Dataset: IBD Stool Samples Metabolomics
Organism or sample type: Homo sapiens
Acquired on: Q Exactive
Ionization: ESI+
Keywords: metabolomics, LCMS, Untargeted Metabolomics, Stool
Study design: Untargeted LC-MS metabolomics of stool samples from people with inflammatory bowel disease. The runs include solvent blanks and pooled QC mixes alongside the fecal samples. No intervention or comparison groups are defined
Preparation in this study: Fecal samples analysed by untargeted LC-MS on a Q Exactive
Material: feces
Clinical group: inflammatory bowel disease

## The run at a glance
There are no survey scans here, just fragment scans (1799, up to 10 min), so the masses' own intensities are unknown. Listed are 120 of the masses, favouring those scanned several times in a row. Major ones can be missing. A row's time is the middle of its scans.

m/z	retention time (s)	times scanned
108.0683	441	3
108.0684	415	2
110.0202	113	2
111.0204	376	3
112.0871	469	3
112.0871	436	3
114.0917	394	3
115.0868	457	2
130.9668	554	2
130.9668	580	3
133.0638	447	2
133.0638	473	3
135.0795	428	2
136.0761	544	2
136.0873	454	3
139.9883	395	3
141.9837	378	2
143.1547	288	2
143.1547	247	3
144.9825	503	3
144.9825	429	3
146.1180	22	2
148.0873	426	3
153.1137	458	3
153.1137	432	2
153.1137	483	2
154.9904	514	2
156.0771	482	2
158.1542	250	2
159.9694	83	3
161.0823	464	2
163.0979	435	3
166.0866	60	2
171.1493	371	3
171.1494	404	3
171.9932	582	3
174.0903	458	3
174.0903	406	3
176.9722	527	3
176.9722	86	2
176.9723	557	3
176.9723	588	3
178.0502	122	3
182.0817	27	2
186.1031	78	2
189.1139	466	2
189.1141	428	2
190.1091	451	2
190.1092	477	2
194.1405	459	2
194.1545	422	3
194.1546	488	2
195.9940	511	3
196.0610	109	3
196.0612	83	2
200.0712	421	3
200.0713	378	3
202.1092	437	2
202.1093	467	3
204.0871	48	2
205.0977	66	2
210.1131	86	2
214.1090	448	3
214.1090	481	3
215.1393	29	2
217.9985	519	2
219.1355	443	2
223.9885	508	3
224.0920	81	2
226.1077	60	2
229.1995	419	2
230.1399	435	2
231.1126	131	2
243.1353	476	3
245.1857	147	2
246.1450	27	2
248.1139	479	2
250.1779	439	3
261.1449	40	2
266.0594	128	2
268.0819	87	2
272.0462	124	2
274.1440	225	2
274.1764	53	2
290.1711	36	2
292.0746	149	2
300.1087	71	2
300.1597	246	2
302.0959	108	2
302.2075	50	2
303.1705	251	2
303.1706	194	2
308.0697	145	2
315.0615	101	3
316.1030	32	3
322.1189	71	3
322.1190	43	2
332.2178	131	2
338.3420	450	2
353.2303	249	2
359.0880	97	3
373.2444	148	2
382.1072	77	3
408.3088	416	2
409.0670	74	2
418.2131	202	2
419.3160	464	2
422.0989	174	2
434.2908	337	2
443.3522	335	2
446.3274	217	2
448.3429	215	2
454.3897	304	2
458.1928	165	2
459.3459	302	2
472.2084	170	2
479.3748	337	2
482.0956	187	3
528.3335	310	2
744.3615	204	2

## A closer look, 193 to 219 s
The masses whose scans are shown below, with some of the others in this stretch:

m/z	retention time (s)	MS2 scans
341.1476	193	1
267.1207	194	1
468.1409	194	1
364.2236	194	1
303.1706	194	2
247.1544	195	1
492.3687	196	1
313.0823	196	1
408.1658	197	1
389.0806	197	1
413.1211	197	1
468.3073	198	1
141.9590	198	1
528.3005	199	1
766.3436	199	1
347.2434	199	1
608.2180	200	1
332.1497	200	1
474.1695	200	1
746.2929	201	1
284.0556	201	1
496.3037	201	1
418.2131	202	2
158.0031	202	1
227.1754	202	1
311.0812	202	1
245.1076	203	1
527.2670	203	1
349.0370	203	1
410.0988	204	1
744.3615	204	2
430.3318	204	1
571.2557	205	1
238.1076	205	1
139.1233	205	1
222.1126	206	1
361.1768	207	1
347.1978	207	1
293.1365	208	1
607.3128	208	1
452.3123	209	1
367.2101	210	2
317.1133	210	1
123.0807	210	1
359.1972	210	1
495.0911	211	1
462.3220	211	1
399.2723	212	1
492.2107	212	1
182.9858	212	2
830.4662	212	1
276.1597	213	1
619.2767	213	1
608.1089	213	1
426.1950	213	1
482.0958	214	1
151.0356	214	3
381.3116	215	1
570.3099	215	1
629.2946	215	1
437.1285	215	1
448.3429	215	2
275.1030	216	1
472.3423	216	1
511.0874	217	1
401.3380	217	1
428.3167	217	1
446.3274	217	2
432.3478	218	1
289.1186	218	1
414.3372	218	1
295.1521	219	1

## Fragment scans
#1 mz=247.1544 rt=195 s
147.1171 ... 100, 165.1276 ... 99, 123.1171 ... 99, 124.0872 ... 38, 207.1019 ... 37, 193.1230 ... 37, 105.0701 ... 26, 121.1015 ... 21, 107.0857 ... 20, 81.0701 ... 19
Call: Composition C12H23O5+; not identified further.
Fragment ions: 193.1230 C12H17O2+ (loss of 3 H2O); 165.1276 C11H17O+; 147.1171 C11H15+; 123.1171 C9H15+; 121.1015 C9H13+; 107.0857 C8H11+; 105.0701 C8H9+; 81.0701 C6H9+

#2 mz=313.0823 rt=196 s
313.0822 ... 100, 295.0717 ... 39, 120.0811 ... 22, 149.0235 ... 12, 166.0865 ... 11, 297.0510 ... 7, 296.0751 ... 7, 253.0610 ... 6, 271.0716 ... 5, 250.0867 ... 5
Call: Ion C16H13N2O5+, likely [M+H]+ of C16H12N2O5; structure open.
Chance of each structure for C16H12N2O5 [M+H]+: Nocarbenzoxazole A, CC(=O)Nc1cc(-c2nc3cc(C(=O)O)ccc3o2)ccc1O: 0.15; not listed: 0.85
Fragment ions: 313.0822 precursor; 297.0510 C15H9N2O5+ (loss of CH4); 295.0717 C16H11N2O4+ (loss of H2O); 271.0716 C14H11N2O4+ (loss of C2H2O); 253.0610 C14H9N2O3+ (loss of C2H4O2); 149.0235 C8H5O3+

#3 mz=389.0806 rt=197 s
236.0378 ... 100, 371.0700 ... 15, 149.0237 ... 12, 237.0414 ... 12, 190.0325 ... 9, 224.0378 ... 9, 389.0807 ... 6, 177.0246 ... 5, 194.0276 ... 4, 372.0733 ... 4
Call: Precursor loses H2O to 371.0700. Formula candidates: C18H17N2O6S+, score 0.77. Top candidate: [M+H]+ of C18H16N2O6S. Under C18H17N2O6S+: fragments: 371.0700 C18H15N2O5S+, 236.0378 C11H10NO3S+, 224.0378 C10H10NO3S+, 194.0276 C9H8NO2S+, 190.0325 C10H8NOS+, 149.0237 C8H5O3+.

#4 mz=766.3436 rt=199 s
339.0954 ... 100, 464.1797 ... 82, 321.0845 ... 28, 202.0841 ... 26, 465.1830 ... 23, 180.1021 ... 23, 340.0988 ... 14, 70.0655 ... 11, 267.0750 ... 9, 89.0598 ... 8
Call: By mass alone: 89.0598 C4H9O2+, 70.0655 C4H8N+.

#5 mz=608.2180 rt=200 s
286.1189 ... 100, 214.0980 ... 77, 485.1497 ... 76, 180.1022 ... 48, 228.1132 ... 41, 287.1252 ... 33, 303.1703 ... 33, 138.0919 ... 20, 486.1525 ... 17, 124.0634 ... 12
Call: By mass alone: 138.0919 C8H12NO+.

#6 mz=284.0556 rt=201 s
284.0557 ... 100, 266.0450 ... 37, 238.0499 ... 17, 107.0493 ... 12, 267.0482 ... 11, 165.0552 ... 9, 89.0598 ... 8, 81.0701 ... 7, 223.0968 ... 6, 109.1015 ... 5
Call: Best ion formula, uncertain: C15H10NO5+.

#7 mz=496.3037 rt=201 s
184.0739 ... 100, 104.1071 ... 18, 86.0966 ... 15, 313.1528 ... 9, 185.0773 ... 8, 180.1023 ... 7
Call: [M+H]+ of PC 15:0, C23H46NO8P.
Fragment ions: 184.0739 C5H15NO4P+; 180.1023 C10H14NO2+; 104.1071 C5H14NO+; 86.0966 C5H12N+

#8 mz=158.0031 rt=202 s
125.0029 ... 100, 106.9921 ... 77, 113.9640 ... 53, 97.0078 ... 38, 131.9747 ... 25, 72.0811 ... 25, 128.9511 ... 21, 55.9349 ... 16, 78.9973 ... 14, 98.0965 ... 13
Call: Not annotated.

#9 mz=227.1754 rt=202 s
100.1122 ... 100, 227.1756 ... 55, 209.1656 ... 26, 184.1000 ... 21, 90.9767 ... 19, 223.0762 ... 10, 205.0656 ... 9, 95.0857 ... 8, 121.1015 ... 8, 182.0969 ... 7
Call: Best ion formula, uncertain: C12H23N2O2+.
Fragment ions: 227.1756 precursor; 209.1656 C12H21N2O+ (loss of H2O); 121.1015 C9H13+; 100.1122 C6H14N+; 95.0857 C7H11+

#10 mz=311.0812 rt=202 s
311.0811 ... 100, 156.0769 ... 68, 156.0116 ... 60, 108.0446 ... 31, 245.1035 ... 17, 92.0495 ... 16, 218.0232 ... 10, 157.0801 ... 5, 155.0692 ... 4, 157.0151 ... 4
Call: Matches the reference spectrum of Sulfadimethoxine. Formula C12H14N4O4S, ion [M+H]+, structure COc1cc(NS(=O)(=O)c2ccc(N)cc2)nc(OC)n1. Alternative with the same formula: Sulfadoxine (COc1ncnc(NS(=O)(=O)c2ccc(N)cc2)c1OC). (Benzenoids > Benzene and substituted derivatives).
Fragment ions: 311.0811 precursor; 245.1035 C12H13N4O2+ (loss of H2O2S); 218.0232 C6H8N3O4S+ (loss of C6H7N); 156.0769 C6H10N3O2+; 156.0116 C6H6NO2S+; 108.0446 C6H6NO+; 92.0495 C6H6N+

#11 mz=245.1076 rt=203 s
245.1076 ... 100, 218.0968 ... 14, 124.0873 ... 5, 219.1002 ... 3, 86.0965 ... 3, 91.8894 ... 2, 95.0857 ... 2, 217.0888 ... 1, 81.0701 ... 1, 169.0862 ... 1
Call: Ion C17H13N2+, likely [M+H]+ of C17H12N2; structure open.

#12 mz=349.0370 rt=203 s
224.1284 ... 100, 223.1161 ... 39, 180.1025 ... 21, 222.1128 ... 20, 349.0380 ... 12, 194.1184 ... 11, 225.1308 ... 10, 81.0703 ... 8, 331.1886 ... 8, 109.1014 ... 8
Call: Comes out with scan 10, and the two masses fit one molecule, C12H14N4O4S, as [M+H]+ there and [M+K]+ here. So this ion is probably C12H14KN4O4S+.

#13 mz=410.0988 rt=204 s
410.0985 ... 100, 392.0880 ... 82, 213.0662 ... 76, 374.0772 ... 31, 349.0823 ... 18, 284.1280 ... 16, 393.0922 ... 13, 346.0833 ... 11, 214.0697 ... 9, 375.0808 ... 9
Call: Precursor loses H2O to 392.0880, 2 H2O to 374.0772, CH2O2 + H2O to 346.0833. Formula candidates: C20H16N3O7+, score 0.84. Top candidate: [M+H]+ of C20H15N3O7. Under C20H16N3O7+: fragments: 392.0880 C20H14N3O6+, 374.0772 C20H12N3O5+, 349.0823 C19H13N2O5+, 346.0833 C19H12N3O4+, 213.0662 C12H9N2O2+.

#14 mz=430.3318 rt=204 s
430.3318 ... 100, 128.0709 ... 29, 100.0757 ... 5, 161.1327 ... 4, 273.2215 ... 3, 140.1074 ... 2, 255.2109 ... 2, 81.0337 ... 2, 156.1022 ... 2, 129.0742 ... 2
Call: Ion C27H44NO3+, likely [M+H]+ of C27H43NO3; structure open.
Fragment ions: 430.3318 precursor; 273.2215 C19H29O+; 255.2109 C19H27+; 161.1327 C12H17+; 156.1022 C8H14NO2+; 140.1074 C8H14NO+; 128.0709 C6H10NO2+; 100.0757 C5H10NO+; 81.0337 C5H5O+

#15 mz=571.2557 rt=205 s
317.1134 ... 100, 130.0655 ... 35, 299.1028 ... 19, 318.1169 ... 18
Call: Ion C32H35N4O6+, likely [M+H]+ of C32H34N4O6; structure open.
Fragment ions: 317.1134 C16H17N2O5+; 299.1028 C16H15N2O4+; 130.0655 C9H8N+

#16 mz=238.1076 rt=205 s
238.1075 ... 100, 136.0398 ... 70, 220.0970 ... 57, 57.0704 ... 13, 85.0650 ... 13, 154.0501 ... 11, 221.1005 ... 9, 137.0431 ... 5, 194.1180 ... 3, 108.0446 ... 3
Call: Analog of N-Acetyl Mesalazine (CC(=O)Nc1ccc(O)c(C(=O)O)c1); mass difference +42.0470, +C3H6. That gives C12H15NO4 ([M+H]+). The formula is firmer than the structure.
Fragment ions: 238.1075 precursor; 220.0970 C12H14NO3+ (loss of H2O); 194.1180 C11H16NO2+ (loss of CO2); 154.0501 C7H8NO3+ (loss of C5H8O); 136.0398 C7H6NO2+; 108.0446 C6H6NO+

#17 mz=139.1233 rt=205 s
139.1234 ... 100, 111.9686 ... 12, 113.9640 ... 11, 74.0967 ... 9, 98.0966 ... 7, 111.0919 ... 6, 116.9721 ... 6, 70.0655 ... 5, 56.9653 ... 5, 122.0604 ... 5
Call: Best ion formula, uncertain: C8H15N2+. This spectrum alone may not be enough to confirm it.

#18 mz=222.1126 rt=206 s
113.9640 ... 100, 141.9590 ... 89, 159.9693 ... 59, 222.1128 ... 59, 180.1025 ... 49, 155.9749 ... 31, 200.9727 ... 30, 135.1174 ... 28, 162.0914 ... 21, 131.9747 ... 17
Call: Best ion formula, uncertain: C12H16NO3+. Some main peaks are unassigned, so the spectrum may be mixed.

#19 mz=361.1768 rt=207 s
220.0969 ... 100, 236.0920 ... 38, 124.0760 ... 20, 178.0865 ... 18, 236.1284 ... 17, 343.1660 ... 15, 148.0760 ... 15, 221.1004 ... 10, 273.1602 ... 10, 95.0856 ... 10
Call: Composition C19H25N2O5+; not identified further.
Fragment ions: 343.1660 C19H23N2O4+ (loss of H2O); 273.1602 C16H21N2O2+ (loss of C3H4O3); 236.1284 C13H18NO3+; 236.0920 C12H14NO4+; 220.0969 C12H14NO3+; 178.0865 C10H12NO2+; 148.0760 C9H10NO+; 124.0760 C7H10NO+; 95.0856 C7H11+

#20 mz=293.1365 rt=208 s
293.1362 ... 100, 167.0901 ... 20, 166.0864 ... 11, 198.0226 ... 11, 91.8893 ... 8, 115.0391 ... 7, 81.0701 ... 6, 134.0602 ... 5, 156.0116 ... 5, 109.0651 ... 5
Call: Best ion formula, uncertain: C14H22NaO5+. This ion alone may not settle the call.

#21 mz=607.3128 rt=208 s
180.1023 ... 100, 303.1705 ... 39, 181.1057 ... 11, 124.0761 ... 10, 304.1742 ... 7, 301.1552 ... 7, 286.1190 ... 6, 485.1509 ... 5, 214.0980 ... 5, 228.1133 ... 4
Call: Ion C33H43N4O7+, likely [M+H]+ of C33H42N4O7; structure open. Class: Tetrapyrroles and derivatives.
Fragment ions: 303.1705 C17H23N2O3+; 301.1552 C17H21N2O3+; 286.1190 C15H16N3O3+; 228.1133 C13H14N3O+; 214.0980 C12H12N3O+; 180.1023 C10H14NO2+; 124.0761 C7H10NO+

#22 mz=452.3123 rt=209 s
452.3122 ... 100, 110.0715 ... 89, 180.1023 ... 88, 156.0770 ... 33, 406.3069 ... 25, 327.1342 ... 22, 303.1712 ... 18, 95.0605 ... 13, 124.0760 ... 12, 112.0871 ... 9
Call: Comes out with scan 14, and the two masses fit one molecule, C27H43NO3, as [M+H]+ there and [M+Na]+ here. From this scan alone: Ion C24H42N3O5+, likely [M+H]+ of C24H41N3O5; structure open.
Chance of each structure for C24H41N3O5 [M+H]+: O=C(O)CCCCCCCCCCCCCCCCC(=O)NC(Cc1cnc[nH]1)C(=O)O (in silico): 0.12; O=C(CCCCCCCC1OC1CCCCCCCCO)NC(Cc1cnc[nH]1)C(=O)O (in silico): 0.07; not listed: 0.81
Fragment ions: 452.3122 precursor; 406.3069 C23H40N3O3+ (loss of CH2O2); 180.1023 C10H14NO2+; 156.0770 C6H10N3O2+; 124.0760 C7H10NO+; 112.0871 C5H10N3+; 110.0715 C5H8N3+; 95.0605 C5H7N2+

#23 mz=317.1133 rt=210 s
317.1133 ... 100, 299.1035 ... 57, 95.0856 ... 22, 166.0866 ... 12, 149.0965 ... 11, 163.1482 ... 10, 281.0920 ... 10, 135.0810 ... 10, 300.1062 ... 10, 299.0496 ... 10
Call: Level 4: C16H16N2O5 | [M+H]+.
Fragment ions: 317.1133 precursor; 299.1035 C16H15N2O4+ (loss of H2O); 281.0920 C16H13N2O3+ (loss of 2 H2O); 166.0866 C9H12NO2+; 149.0965 C10H13O+; 135.0810 C9H11O+; 95.0856 C7H11+

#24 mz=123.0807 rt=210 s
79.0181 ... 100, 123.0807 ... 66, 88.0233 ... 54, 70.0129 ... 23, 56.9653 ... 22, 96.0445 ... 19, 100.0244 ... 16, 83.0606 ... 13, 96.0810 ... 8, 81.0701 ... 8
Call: Ion C8H11O+, likely [M+H]+ of C8H10O; structure open.

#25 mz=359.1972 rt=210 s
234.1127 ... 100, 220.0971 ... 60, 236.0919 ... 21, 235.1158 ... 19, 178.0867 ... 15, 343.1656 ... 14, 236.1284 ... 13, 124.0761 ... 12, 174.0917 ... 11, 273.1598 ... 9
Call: Best ion formula, uncertain: C20H27N2O4+.
Fragment ions: 343.1656 C19H23N2O4+ (loss of CH4); 273.1598 C16H21N2O2+ (loss of C4H6O2); 236.1284 C13H18NO3+; 236.0919 C12H14NO4+; 234.1127 C13H16NO3+; 220.0971 C12H14NO3+; 178.0867 C10H12NO2+; 174.0917 C11H12NO+; 124.0761 C7H10NO+

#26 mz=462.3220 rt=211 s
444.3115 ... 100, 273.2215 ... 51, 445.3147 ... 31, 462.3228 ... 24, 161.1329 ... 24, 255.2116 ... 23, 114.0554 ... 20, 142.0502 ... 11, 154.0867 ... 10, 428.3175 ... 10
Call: Ion C27H44NO5+, likely [M+H]+ of C27H43NO5; structure open. Class: Steroids and steroid derivatives.
Chance of each structure for C27H43NO5 [M+H]+: CC1C2C(CC3C4CCC5CC(O)CCC5(C)C4CCC32C)OC12NCC(C(=O)O)CC2O (in silico): 0.12; not listed: 0.88
Fragment ions: 462.3228 precursor; 444.3115 C27H42NO4+ (loss of H2O); 273.2215 C19H29O+; 255.2116 C19H27+; 161.1329 C12H17+; 154.0867 C8H12NO2+; 142.0502 C6H8NO3+; 114.0554 C5H8NO2+

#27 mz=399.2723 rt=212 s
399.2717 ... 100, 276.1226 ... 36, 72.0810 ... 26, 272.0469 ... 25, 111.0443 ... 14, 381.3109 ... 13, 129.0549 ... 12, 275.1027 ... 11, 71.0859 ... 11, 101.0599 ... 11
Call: By mass alone: 129.0549 C6H9O3+, 111.0443 C6H7O2+, 101.0599 C5H9O2+, 72.0810 C4H10N+, 71.0859 C5H11+.

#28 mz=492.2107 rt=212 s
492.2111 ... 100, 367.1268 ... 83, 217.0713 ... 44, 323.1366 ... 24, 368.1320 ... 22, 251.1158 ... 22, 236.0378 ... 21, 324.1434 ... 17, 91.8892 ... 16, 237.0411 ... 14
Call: Ion C25H31N3NaO6+, likely [M+Na]+ of C25H31N3O6; structure open. A better scan would help confirm this.
Fragment ions: 492.2111 precursor; 367.1268 C18H20N2NaO5+; 324.1434 C14H23NNaO6+; 323.1366 C17H20N2NaO3+; 251.1158 C14H16N2NaO+; 237.0411 C12H8NNaO3+•; 217.0713 C9H13O6+

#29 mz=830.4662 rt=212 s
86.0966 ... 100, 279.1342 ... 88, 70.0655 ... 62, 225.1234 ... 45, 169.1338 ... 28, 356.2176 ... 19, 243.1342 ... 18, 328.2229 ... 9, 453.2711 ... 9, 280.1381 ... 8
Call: Ion C41H64N7O11+, likely [M+H]+ of C41H63N7O11; structure open.
Fragment ions: 328.2229 C16H30N3O4+; 279.1342 C14H19N2O4+; 243.1342 C11H19N2O4+; 225.1234 C11H17N2O3+; 169.1338 C9H17N2O+; 86.0966 C5H12N+; 70.0655 C4H8N+

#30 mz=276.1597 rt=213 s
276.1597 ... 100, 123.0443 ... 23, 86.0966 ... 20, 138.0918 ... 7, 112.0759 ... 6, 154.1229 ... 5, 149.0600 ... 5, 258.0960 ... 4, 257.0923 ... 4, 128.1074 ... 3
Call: Level 3: related to the [M+H]+ ion of Piperanine, O=C(C=CCCc1ccc2c(c1)OCO2)N1CCCCC1, with -C (-12.0000 Da). So [M+H]+ of C16H21NO3. The formula is firmer than the structure.
Fragment ions: 276.1597 precursor; 154.1229 C9H16NO+; 149.0600 C9H9O2+; 138.0918 C8H12NO+; 128.1074 C7H14NO+; 123.0443 C7H7O2+; 112.0759 C6H10NO+; 86.0966 C5H12N+

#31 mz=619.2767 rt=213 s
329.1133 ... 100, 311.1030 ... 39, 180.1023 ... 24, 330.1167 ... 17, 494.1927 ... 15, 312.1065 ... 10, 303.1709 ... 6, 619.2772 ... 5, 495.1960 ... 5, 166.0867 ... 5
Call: Ion C33H39N4O8+, likely [M+H]+ of C33H38N4O8; structure open.
Fragment ions: 619.2772 precursor; 494.1927 C26H28N3O7+; 329.1133 C17H17N2O5+; 311.1030 C17H15N2O4+; 303.1709 C17H23N2O3+; 180.1023 C10H14NO2+; 166.0867 C9H12NO2+

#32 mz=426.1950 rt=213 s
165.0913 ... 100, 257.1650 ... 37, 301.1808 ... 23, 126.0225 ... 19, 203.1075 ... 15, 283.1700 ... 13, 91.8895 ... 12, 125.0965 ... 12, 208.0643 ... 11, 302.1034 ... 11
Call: Ion C21H32NO6S+, likely [M+H]+ of C21H31NO6S; structure open. A better scan would help confirm this.
Fragment ions: 301.1808 C19H25O3+; 283.1700 C19H23O2+; 208.0643 C7H14NO4S+; 203.1075 C13H15O2+; 165.0913 C10H13O2+; 126.0225 C2H8NO3S+; 125.0965 C8H13O+

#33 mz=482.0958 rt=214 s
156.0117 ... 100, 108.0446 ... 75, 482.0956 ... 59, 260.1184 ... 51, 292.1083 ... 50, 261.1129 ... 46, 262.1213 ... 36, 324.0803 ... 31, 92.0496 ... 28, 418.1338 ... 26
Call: By mass alone: 108.0446 C6H6NO+, 92.0496 C6H6N+.

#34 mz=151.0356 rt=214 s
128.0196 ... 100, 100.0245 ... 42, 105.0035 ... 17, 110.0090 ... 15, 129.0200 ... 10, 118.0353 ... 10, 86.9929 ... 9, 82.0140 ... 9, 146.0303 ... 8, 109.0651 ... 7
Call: Probably not a sample metabolite as such: magnesium adduct ion, MgC5H7N2O2+.

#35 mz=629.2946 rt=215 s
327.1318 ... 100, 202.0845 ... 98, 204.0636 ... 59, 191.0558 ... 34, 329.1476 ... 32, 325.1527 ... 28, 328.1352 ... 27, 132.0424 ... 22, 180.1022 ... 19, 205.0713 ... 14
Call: Ion C33H42N4NaO7+, likely [M+Na]+ of C33H42N4O7; structure open. Class: Tetrapyrroles and derivatives.
Fragment ions: 329.1476 C16H22N2NaO4+; 327.1318 C16H20N2NaO4+; 325.1527 C17H22N2NaO3+; 205.0713 C8H13O6+; 204.0636 C9H11NNaO3+; 202.0845 C10H13NNaO2+; 180.1022 C10H14NO2+; 132.0424 C6H7NNaO+

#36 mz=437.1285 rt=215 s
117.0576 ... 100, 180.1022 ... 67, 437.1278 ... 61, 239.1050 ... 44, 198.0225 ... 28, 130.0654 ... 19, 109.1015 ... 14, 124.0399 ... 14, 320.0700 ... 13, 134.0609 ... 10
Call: Formula candidates: C22H21N4O4S+, score 0.52. Top candidate: [M+H]+ of C22H20N4O4S. Under C22H21N4O4S+: assigned ions: 320.0700 C14H14N3O4S+, 198.0225 C8H8NO3S+, 180.1022 C10H14NO2+, 134.0609 C8H8NO+, 130.0654 C9H8N+, 124.0399 C6H6NO2+, 109.1015 C8H13+.

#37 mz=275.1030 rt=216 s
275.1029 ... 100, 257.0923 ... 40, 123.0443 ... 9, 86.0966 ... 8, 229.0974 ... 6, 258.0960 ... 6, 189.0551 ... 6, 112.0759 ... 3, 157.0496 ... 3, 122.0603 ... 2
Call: Ion C14H15N2O4+, likely [M+H]+ of C14H14N2O4; structure open. Class: Pyridines and derivatives.
Fragment ions: 275.1029 precursor; 257.0923 C14H13N2O3+ (loss of H2O); 229.0974 C13H13N2O2+ (loss of CH2O2); 189.0551 C11H9O3+ (loss of C3H6N2O); 157.0496 C7H9O4+; 123.0443 C7H7O2+; 122.0603 C7H8NO+; 112.0759 C6H10NO+

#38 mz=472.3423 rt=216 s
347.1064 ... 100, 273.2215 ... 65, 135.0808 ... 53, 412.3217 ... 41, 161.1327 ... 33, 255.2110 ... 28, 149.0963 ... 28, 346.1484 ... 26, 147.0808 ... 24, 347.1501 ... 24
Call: Composition C29H46NO4+; not identified further. Class: Steroids and steroid derivatives.
Fragment ions: 412.3217 C27H42NO2+ (loss of C2H4O2); 273.2215 C19H29O+; 255.2110 C19H27+; 161.1327 C12H17+; 149.0963 C10H13O+; 147.0808 C10H11O+; 135.0808 C9H11O+

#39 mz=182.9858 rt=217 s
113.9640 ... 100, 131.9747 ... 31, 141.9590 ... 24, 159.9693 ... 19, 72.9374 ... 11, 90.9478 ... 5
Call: Likely inorganic or metal-containing ion.

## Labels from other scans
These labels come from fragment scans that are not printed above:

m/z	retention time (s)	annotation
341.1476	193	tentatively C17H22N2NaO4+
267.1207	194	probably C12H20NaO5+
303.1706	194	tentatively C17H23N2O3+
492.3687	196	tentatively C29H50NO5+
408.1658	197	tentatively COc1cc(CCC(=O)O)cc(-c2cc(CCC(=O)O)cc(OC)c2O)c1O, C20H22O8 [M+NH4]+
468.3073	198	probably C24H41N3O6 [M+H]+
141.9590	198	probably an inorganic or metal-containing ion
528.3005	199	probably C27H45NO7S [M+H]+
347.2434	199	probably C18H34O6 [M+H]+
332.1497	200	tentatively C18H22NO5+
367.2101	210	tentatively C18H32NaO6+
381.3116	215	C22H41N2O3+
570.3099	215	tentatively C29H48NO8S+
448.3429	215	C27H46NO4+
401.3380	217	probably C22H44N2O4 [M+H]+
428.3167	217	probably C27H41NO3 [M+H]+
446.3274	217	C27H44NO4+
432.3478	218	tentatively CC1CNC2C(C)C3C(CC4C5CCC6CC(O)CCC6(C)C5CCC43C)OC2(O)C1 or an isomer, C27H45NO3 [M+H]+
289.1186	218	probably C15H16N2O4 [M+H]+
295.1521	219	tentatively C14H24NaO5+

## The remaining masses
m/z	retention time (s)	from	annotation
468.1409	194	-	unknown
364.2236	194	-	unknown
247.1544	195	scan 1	C12H23O5+
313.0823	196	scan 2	probably C16H12N2O5 [M+H]+
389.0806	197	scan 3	unknown
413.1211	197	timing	probably [M+Na]+ of the molecule that gives 408.1658 (C20H22O8)
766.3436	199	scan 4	unknown
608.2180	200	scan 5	unknown
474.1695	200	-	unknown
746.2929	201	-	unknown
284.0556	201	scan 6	tentatively C15H10NO5+
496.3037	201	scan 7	PC 15:0, C23H46NO8P [M+H]+
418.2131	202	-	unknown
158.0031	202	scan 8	unknown
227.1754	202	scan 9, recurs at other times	tentatively C12H23N2O2+ (perhaps background, or a peak's tail)
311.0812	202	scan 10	putatively Sulfadimethoxine or an isomer, C12H14N4O4S [M+H]+, often an added standard
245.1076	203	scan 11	probably C17H12N2 [M+H]+
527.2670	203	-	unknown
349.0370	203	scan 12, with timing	probably [M+K]+ of the molecule that gives 311.0812 (putatively Sulfadimethoxine or an isomer), often an added standard
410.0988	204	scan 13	unknown
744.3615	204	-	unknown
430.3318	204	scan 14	probably C27H43NO3 [M+H]+
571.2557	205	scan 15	probably C32H34N4O6 [M+H]+
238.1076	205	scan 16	probably C12H15NO4 [M+H]+
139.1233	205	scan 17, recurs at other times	tentatively C8H15N2+ (perhaps background, or a peak's tail)
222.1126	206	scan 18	tentatively C12H16NO3+ (the spectrum may be mixed)
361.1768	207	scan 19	C19H25N2O5+
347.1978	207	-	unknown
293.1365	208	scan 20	tentatively C14H22NaO5+
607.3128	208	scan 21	probably C33H42N4O7 [M+H]+
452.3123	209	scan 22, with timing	probably C24H41N3O5 [M+H]+, though it may just be [M+Na]+ of the molecule that gives 430.3318 (C27H43NO3)
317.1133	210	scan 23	probably C16H16N2O5 [M+H]+
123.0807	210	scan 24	probably C8H10O [M+H]+
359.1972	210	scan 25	tentatively C20H27N2O4+
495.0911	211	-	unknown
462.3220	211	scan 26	probably C27H43NO5 [M+H]+
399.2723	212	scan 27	unknown
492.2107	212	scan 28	probably C25H31N3O6 [M+Na]+
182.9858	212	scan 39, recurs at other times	probably an inorganic or metal-containing ion (perhaps background, or a peak's tail)
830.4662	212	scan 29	probably C41H63N7O11 [M+H]+
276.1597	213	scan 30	probably C16H21NO3 [M+H]+
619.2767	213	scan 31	probably C33H38N4O8 [M+H]+
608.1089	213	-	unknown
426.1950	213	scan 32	probably C21H31NO6S [M+H]+
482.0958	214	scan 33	unknown
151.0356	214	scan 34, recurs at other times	probably a magnesium adduct ion (perhaps background, or a peak's tail)
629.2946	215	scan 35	probably C33H42N4O7 [M+Na]+
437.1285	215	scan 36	unknown
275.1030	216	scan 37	probably C14H14N2O4 [M+H]+
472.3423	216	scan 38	C29H46NO4+
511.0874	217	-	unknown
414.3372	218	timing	probably [M+H-H2O]+ of the molecule that gives 432.3478 (C27H45NO3)

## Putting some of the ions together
- At 197 s, 2 masses probably come from one molecule, tentatively COc1cc(CCC(=O)O)cc(-c2cc(CCC(=O)O)cc(OC)c2O)c1O (C20H22O8): 408.1658 [M+NH4]+ and 413.1211 [M+Na]+.
- At 202 s, 2 masses probably come from one molecule, putatively Sulfadimethoxine or an isomer (C12H14N4O4S), often an added standard: 311.0812 [M+H]+ and 349.0370 [M+K]+.
- At 218 s, 2 masses probably come from one molecule, tentatively CC1CNC2C(C)C3C(CC4C5CCC6CC(O)CCC6(C)C5CCC43C)OC2(O)C1 or an isomer (C27H45NO3): 432.3478 [M+H]+ and 414.3372 [M+H-H2O]+.